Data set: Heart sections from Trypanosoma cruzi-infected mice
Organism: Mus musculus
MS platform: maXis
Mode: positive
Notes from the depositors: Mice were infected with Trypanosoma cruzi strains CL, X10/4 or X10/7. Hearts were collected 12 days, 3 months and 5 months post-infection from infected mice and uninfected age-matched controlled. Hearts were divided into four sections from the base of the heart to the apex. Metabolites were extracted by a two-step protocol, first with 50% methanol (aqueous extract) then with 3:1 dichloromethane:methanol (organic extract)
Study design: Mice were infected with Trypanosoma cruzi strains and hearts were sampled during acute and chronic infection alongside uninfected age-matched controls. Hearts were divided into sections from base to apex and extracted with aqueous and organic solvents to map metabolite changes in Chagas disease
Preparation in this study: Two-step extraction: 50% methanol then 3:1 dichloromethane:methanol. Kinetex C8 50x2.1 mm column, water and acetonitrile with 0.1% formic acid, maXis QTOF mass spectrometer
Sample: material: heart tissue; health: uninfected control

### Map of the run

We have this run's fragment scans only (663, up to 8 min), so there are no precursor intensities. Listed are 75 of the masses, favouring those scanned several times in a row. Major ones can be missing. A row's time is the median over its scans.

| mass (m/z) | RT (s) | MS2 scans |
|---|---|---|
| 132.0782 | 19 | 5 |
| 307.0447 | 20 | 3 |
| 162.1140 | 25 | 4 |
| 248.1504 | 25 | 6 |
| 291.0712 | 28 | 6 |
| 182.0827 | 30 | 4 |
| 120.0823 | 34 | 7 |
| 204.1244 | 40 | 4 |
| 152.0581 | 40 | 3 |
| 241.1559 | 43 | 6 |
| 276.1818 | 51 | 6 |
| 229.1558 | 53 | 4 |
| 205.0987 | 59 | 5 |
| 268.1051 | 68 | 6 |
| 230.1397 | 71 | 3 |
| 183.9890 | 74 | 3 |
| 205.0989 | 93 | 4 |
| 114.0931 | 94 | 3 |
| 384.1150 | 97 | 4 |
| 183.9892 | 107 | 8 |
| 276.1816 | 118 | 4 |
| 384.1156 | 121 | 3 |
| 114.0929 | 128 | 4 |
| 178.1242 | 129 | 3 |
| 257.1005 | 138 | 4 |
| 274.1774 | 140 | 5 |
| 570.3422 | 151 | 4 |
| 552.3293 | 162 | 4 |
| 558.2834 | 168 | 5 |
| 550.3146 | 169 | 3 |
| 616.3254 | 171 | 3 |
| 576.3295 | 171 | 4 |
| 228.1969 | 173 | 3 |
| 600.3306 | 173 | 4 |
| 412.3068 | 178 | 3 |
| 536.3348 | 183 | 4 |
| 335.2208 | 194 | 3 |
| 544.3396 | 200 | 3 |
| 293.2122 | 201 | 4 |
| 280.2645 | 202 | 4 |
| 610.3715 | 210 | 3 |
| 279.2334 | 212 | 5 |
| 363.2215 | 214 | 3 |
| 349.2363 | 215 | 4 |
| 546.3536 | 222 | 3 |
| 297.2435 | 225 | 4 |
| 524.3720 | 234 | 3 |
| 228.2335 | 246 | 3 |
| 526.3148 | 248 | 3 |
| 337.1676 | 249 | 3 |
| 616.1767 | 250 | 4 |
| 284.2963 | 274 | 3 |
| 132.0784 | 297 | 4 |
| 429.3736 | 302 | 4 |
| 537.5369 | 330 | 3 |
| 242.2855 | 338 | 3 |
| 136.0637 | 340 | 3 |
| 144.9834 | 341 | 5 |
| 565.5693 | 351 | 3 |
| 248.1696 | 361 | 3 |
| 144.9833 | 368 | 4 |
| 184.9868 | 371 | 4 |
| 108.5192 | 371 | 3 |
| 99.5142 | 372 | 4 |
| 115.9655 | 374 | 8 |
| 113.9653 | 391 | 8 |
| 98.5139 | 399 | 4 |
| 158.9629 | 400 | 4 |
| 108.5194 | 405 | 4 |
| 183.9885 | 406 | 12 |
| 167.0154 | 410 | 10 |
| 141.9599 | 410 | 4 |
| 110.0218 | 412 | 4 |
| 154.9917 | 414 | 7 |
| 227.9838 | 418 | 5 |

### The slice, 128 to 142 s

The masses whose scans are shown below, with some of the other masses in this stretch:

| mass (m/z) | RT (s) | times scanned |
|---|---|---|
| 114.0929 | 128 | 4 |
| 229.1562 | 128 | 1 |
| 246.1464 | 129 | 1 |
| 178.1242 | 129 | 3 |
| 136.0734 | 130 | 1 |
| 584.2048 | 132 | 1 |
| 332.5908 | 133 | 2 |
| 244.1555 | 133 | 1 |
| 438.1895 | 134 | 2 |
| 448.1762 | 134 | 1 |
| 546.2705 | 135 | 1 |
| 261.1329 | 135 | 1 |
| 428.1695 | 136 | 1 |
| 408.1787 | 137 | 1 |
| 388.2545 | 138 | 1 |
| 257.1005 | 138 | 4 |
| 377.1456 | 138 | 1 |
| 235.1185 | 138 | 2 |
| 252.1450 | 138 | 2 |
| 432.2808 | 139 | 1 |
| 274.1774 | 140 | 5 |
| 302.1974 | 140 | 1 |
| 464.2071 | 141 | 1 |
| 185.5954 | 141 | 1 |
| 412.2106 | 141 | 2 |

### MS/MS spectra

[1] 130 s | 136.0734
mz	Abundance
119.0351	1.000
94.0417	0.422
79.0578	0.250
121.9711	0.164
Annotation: Ion formula C6H11NNaO+; adduct and structure open. This ion alone may not settle the call.

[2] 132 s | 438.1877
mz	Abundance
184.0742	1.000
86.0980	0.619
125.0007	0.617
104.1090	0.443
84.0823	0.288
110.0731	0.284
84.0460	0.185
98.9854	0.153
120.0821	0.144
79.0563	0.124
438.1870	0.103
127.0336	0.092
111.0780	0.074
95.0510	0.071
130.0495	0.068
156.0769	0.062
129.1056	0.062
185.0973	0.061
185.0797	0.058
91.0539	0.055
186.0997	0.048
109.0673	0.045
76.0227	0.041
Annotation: A weak lead: LPC 10:3;O2, C18H32NO9P, [M+H]+. Confidence 0.57.
Annotated peaks: 184.0742 = C5H15NO4P+; 130.0495 = C5H8NO3+; 125.0007 = C2H6O4P+; 120.0821 = C8H10N+; 109.0673 = C7H9O+; 104.1090 = C5H14NO+; 98.9854 = H4O4P+; 95.0510 = C6H7O+; 91.0539 = C7H7+; 86.0980 = C5H12N+; 84.0823 = C5H10N+; 84.0460 = C4H6NO+; 79.0563 = C6H7+

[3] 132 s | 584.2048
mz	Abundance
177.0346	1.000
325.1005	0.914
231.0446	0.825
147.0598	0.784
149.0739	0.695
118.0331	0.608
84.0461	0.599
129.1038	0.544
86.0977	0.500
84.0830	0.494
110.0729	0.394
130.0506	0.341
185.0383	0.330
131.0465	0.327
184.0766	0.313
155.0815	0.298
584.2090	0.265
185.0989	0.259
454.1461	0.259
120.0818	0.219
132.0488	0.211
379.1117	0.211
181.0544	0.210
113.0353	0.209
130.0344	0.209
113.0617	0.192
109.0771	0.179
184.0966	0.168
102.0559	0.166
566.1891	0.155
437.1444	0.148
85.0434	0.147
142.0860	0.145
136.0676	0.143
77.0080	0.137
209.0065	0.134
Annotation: Low-mass fragments fit 102.0559 C4H8NO2+, 86.0977 C5H12N+, 84.0830 C5H10N+, 84.0461 C4H6NO+. No formula scored well. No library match.

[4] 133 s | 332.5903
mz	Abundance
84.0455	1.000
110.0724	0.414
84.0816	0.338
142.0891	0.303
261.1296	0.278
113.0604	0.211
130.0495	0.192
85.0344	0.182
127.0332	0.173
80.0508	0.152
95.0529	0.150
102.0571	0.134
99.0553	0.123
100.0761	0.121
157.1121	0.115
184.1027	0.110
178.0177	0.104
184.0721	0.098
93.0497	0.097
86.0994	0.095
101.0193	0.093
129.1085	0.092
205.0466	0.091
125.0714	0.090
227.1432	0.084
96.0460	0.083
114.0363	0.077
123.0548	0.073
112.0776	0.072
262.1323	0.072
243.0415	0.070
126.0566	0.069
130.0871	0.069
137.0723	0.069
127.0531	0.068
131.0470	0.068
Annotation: Low-mass fragments fit 102.0571 C4H8NO2+, 84.0816 C5H10N+, 84.0455 C4H6NO+, 80.0508 C5H6N+. No formula scored well. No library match.

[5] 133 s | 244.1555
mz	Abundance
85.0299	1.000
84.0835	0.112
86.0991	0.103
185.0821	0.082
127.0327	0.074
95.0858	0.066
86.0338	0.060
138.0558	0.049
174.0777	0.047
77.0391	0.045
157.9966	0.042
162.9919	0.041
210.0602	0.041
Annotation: Ion formula probably C12H22NO4+. Confidence 0.89.
Annotated peaks: 185.0821 = C9H13O4+ loss of C3H9N; 174.0777 = C7H12NO4+ loss of C5H10; 95.0858 = C7H11+; 85.0299 = C4H5O2+; 77.0391 = C6H5+

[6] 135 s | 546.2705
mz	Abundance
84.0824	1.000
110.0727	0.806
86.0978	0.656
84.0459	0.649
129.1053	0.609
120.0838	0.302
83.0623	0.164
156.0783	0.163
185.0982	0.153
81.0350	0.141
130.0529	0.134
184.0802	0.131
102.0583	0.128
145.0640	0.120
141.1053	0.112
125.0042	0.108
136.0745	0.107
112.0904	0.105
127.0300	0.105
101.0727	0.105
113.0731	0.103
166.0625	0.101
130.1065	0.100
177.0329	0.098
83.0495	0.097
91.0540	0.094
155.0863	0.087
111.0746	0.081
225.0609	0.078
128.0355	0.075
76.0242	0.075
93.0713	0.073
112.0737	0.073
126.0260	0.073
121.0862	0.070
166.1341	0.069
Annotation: Low-mass fragments fit 141.1053 C7H13N2O+, 113.0731 C5H9N2O+, 101.0727 C4H9N2O+, 93.0713 C7H9+, 86.0978 C5H12N+, 84.0824 C5H10N+, 84.0459 C4H6NO+, 83.0623 C4H7N2+. No formula scored well. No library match.

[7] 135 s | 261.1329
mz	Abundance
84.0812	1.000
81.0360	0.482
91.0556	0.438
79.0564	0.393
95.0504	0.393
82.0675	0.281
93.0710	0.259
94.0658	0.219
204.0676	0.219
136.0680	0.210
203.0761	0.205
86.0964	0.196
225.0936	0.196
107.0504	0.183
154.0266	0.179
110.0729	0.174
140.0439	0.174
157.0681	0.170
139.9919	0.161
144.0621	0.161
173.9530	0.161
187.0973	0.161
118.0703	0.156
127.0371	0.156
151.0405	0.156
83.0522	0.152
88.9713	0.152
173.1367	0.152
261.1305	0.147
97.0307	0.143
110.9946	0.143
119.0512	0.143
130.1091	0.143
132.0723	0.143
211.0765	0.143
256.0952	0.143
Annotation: Low-mass fragments fit 97.0307 C5H5O2+, 93.0710 C7H9+, 91.0556 C7H7+, 86.0964 C5H12N+, 84.0812 C5H10N+, 82.0675 C5H8N+, 79.0564 C6H7+. No formula scored well. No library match.

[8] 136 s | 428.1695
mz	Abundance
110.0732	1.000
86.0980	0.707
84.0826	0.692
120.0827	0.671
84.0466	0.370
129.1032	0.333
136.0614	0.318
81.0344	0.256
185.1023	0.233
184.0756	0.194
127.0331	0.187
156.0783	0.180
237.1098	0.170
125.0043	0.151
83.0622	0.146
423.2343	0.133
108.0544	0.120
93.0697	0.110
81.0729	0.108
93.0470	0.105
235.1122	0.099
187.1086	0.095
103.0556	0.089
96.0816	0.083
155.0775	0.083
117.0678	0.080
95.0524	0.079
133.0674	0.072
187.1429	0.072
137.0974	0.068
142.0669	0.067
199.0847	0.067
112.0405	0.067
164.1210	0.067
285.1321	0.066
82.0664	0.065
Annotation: Low-mass fragments fit 142.0669 C10H8N+, 120.0827 C8H10N+, 103.0556 C8H7+, 86.0980 C5H12N+, 84.0826 C5H10N+, 84.0466 C4H6NO+, 83.0622 C4H7N2+, 82.0664 C5H8N+. No formula scored well. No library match.

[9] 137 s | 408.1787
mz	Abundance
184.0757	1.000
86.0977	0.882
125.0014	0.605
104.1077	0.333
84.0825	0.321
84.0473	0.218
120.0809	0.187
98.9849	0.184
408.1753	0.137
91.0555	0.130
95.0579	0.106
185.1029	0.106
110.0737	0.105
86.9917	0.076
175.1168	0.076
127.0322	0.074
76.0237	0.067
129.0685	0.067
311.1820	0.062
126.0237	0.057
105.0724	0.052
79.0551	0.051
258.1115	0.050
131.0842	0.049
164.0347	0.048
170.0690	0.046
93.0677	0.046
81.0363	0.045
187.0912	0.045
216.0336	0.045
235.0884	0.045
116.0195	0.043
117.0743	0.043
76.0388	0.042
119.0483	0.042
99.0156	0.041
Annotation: Ion formula probably C17H31NO8P+. Confidence 0.70.
Annotated peaks: 258.1115 = C8H21NO6P+; 164.0347 = C8H6NO3+; 125.0014 = C2H6O4P+; 120.0809 = C8H10N+; 105.0724 = C8H9+; 104.1077 = C5H14NO+; 98.9849 = H4O4P+; 91.0555 = C7H7+; 86.0977 = C5H12N+; 84.0825 = C5H10N+; 79.0551 = C6H7+; 76.0388 = C2H6NO2+

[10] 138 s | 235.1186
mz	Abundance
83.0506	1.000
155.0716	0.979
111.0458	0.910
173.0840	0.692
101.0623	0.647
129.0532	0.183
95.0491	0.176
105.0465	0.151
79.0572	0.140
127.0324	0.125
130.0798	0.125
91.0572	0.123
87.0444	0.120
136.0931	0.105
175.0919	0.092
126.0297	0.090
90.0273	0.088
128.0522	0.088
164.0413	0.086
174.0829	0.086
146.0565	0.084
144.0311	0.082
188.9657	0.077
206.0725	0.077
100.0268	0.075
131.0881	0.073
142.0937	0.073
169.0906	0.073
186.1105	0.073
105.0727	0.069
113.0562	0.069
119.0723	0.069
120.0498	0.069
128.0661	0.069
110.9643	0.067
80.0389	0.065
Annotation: Tentatively bis(2-hydroxyethyl) hexanedioate, O=C(CCCCC(=O)OCCO)OCCO (C10H18O6, [M+H]+). Confidence 0.65.
Ranked candidates for C10H18O6 [M+H]+: 65% bis(2-hydroxyethyl) hexanedioate, O=C(CCCCC(=O)OCCO)OCCO; 35% none of these
Annotated peaks: 173.0840 = C8H13O4+ loss of C2H6O2; 155.0716 = C8H11O3+; 119.0723 = C5H11O3+; 111.0458 = C6H7O2+; 101.0623 = C5H9O2+; 95.0491 = C6H7O+; 87.0444 = C4H7O2+; 83.0506 = C5H7O+

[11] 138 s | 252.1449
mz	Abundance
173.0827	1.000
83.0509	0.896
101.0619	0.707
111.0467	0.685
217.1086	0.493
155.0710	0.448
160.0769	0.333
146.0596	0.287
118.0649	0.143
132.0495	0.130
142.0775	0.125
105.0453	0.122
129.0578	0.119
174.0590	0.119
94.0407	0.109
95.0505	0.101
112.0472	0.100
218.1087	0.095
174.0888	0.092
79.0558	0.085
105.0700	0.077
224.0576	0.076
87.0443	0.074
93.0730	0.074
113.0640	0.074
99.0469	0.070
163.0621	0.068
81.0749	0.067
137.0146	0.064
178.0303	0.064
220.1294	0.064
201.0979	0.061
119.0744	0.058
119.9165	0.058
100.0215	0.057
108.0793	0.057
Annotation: Comes out with scan 10, and the two masses fit one molecule, C10H18O6, as [M+H]+ there and [M+NH4]+ here. The ion is then C10H22NO6+.
Annotated peaks: 217.1086 = C10H17O5+ loss of H2O + NH3; 173.0827 = C8H13O4+; 163.0621 = C6H11O5+ loss of C4H11NO; 155.0710 = C8H11O3+; 111.0467 = C6H7O2+; 105.0700 = C8H9+; 101.0619 = C5H9O2+; 95.0505 = C6H7O+; 87.0443 = C4H7O2+; 83.0509 = C5H7O+; 79.0558 = C6H7+

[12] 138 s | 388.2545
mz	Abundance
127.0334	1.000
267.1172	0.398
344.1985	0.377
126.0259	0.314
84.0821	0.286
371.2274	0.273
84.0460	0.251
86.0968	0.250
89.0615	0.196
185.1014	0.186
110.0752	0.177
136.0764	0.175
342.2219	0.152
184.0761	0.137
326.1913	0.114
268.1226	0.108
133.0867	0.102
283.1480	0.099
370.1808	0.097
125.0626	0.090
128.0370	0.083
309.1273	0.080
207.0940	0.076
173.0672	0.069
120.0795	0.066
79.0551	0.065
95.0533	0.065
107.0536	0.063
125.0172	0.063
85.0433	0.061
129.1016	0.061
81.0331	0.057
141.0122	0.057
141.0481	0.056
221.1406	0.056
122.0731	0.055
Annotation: Ion formula C16H38NO9+; adduct and structure open. A better scan would help confirm this.

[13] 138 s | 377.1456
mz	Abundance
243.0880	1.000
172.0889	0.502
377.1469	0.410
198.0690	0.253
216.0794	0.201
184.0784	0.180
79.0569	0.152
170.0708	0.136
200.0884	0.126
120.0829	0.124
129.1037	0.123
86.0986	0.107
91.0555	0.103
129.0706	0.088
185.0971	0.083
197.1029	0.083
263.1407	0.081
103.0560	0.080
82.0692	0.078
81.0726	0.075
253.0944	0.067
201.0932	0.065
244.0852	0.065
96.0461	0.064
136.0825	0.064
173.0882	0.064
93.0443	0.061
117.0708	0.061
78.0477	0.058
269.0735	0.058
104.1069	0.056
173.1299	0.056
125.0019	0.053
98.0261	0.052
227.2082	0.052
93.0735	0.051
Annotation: [M+H]+ of C17H20N4O6, probably Riboflavin, Cc1cc2nc3c(=O)[nH]c(=O)nc-3n(CC(O)C(O)C(O)CO)c2cc1C. Confidence 0.79.
Ranked candidates for C17H20N4O6 [M+H]+: 79% Riboflavin, Cc1cc2nc3c(=O)[nH]c(=O)nc-3n(CC(O)C(O)C(O)CO)c2cc1C; 7% Cc1cc2nc(-c3nnco3)c(=O)n(CC(O)C(O)C(O)CO)c2cc1C; 5% Cc1cc2nc3[nH]c(=O)n(CC(O)C(O)C(O)CO)c(=O)c3nc2cc1C; 9% none of these
Annotated peaks: 377.1469 = precursor; 263.1407 = C14H19N2O3+; 253.0944 = C10H13N4O4+; 244.0852 = C10H14NO6+; 216.0794 = C11H10N3O2+; 201.0932 = C13H13O2+; 200.0884 = C4H14N3O6+; 198.0690 = C11H8N3O+; 185.0971 = C13H13O+; 184.0784 = C12H10NO+; 172.0889 = C10H10N3+; 129.1037 = C6H13N2O+; 129.0706 = C10H9+; 120.0829 = C8H10N+; 117.0708 = C9H9+; 103.0560 = C8H7+; 98.0261 = C4H4NO2+; 96.0461 = C5H6NO+; 93.0443 = C5H5N2+; 91.0555 = C7H7+; 86.0986 = C5H12N+

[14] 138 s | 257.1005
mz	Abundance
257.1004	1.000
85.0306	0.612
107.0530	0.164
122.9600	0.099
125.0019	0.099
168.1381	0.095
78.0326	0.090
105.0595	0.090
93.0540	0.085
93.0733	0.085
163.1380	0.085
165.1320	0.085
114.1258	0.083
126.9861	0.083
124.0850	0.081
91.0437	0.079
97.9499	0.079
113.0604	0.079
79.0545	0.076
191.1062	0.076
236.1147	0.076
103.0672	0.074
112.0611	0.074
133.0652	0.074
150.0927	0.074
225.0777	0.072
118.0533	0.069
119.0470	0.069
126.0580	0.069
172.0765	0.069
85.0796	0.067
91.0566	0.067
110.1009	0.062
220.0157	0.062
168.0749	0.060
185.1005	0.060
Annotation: Comes out with scan 10, and together they fit one molecule, C10H18O6, as [M+H]+ there and [M+Na]+ here. The ion is then C10H18NaO6+.

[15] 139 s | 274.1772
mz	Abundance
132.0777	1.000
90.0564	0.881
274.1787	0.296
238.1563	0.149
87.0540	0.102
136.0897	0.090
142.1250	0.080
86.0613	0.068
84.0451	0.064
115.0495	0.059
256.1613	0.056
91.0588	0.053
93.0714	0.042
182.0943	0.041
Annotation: Ion C12H24N3O4+, likely [M+H]+ of C12H23N3O4; structure open. Confidence 0.71.
Annotated peaks: 274.1787 = precursor; 238.1563 = C12H20N3O2+ loss of 2 H2O; 142.1250 = C8H16NO+; 132.0777 = C4H10N3O2+; 93.0714 = C7H9+; 90.0564 = C3H8NO2+; 86.0613 = C4H8NO+; 84.0451 = C4H6NO+

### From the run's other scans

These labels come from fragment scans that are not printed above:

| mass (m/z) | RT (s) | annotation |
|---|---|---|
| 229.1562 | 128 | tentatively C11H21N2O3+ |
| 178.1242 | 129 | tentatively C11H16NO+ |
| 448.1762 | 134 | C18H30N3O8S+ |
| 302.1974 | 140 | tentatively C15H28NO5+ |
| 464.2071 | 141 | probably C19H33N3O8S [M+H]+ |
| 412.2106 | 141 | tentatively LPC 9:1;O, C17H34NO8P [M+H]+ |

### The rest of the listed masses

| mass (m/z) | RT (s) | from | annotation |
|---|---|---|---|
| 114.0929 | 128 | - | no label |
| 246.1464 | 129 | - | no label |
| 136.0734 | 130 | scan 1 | probably C6H11NNaO+ |
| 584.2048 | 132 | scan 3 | no label |
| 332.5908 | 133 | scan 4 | no label |
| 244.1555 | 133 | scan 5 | tentatively C12H22NO4+ |
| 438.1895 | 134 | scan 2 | tentatively LPC 10:3;O2, C18H32NO9P [M+H]+ |
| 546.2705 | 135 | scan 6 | no label |
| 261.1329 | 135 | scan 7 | no label |
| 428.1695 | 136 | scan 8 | no label |
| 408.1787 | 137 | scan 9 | tentatively C17H31NO8P+ |
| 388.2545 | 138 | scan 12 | probably C16H38NO9+ |
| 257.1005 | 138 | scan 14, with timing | probably [M+Na]+ of the molecule that gives 235.1185 (tentatively bis(2-hydroxyethyl) hexanedioate), usually a lab contaminant |
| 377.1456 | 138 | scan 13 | likely Riboflavin, C17H20N4O6 [M+H]+ |
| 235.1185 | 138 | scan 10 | tentatively bis(2-hydroxyethyl) hexanedioate, C10H18O6 [M+H]+, usually a lab contaminant |
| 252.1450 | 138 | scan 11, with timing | probably [M+NH4]+ of the molecule that gives 235.1185 (tentatively bis(2-hydroxyethyl) hexanedioate), usually a lab contaminant |
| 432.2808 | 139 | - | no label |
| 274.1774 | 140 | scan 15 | probably C12H23N3O4 [M+H]+ |
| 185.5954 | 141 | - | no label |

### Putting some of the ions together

- At 138 s, 3 masses probably come from one molecule, tentatively bis(2-hydroxyethyl) hexanedioate (C10H18O6), usually a lab contaminant: 235.1185 [M+H]+, 257.1005 [M+Na]+ and 252.1450 [M+NH4]+.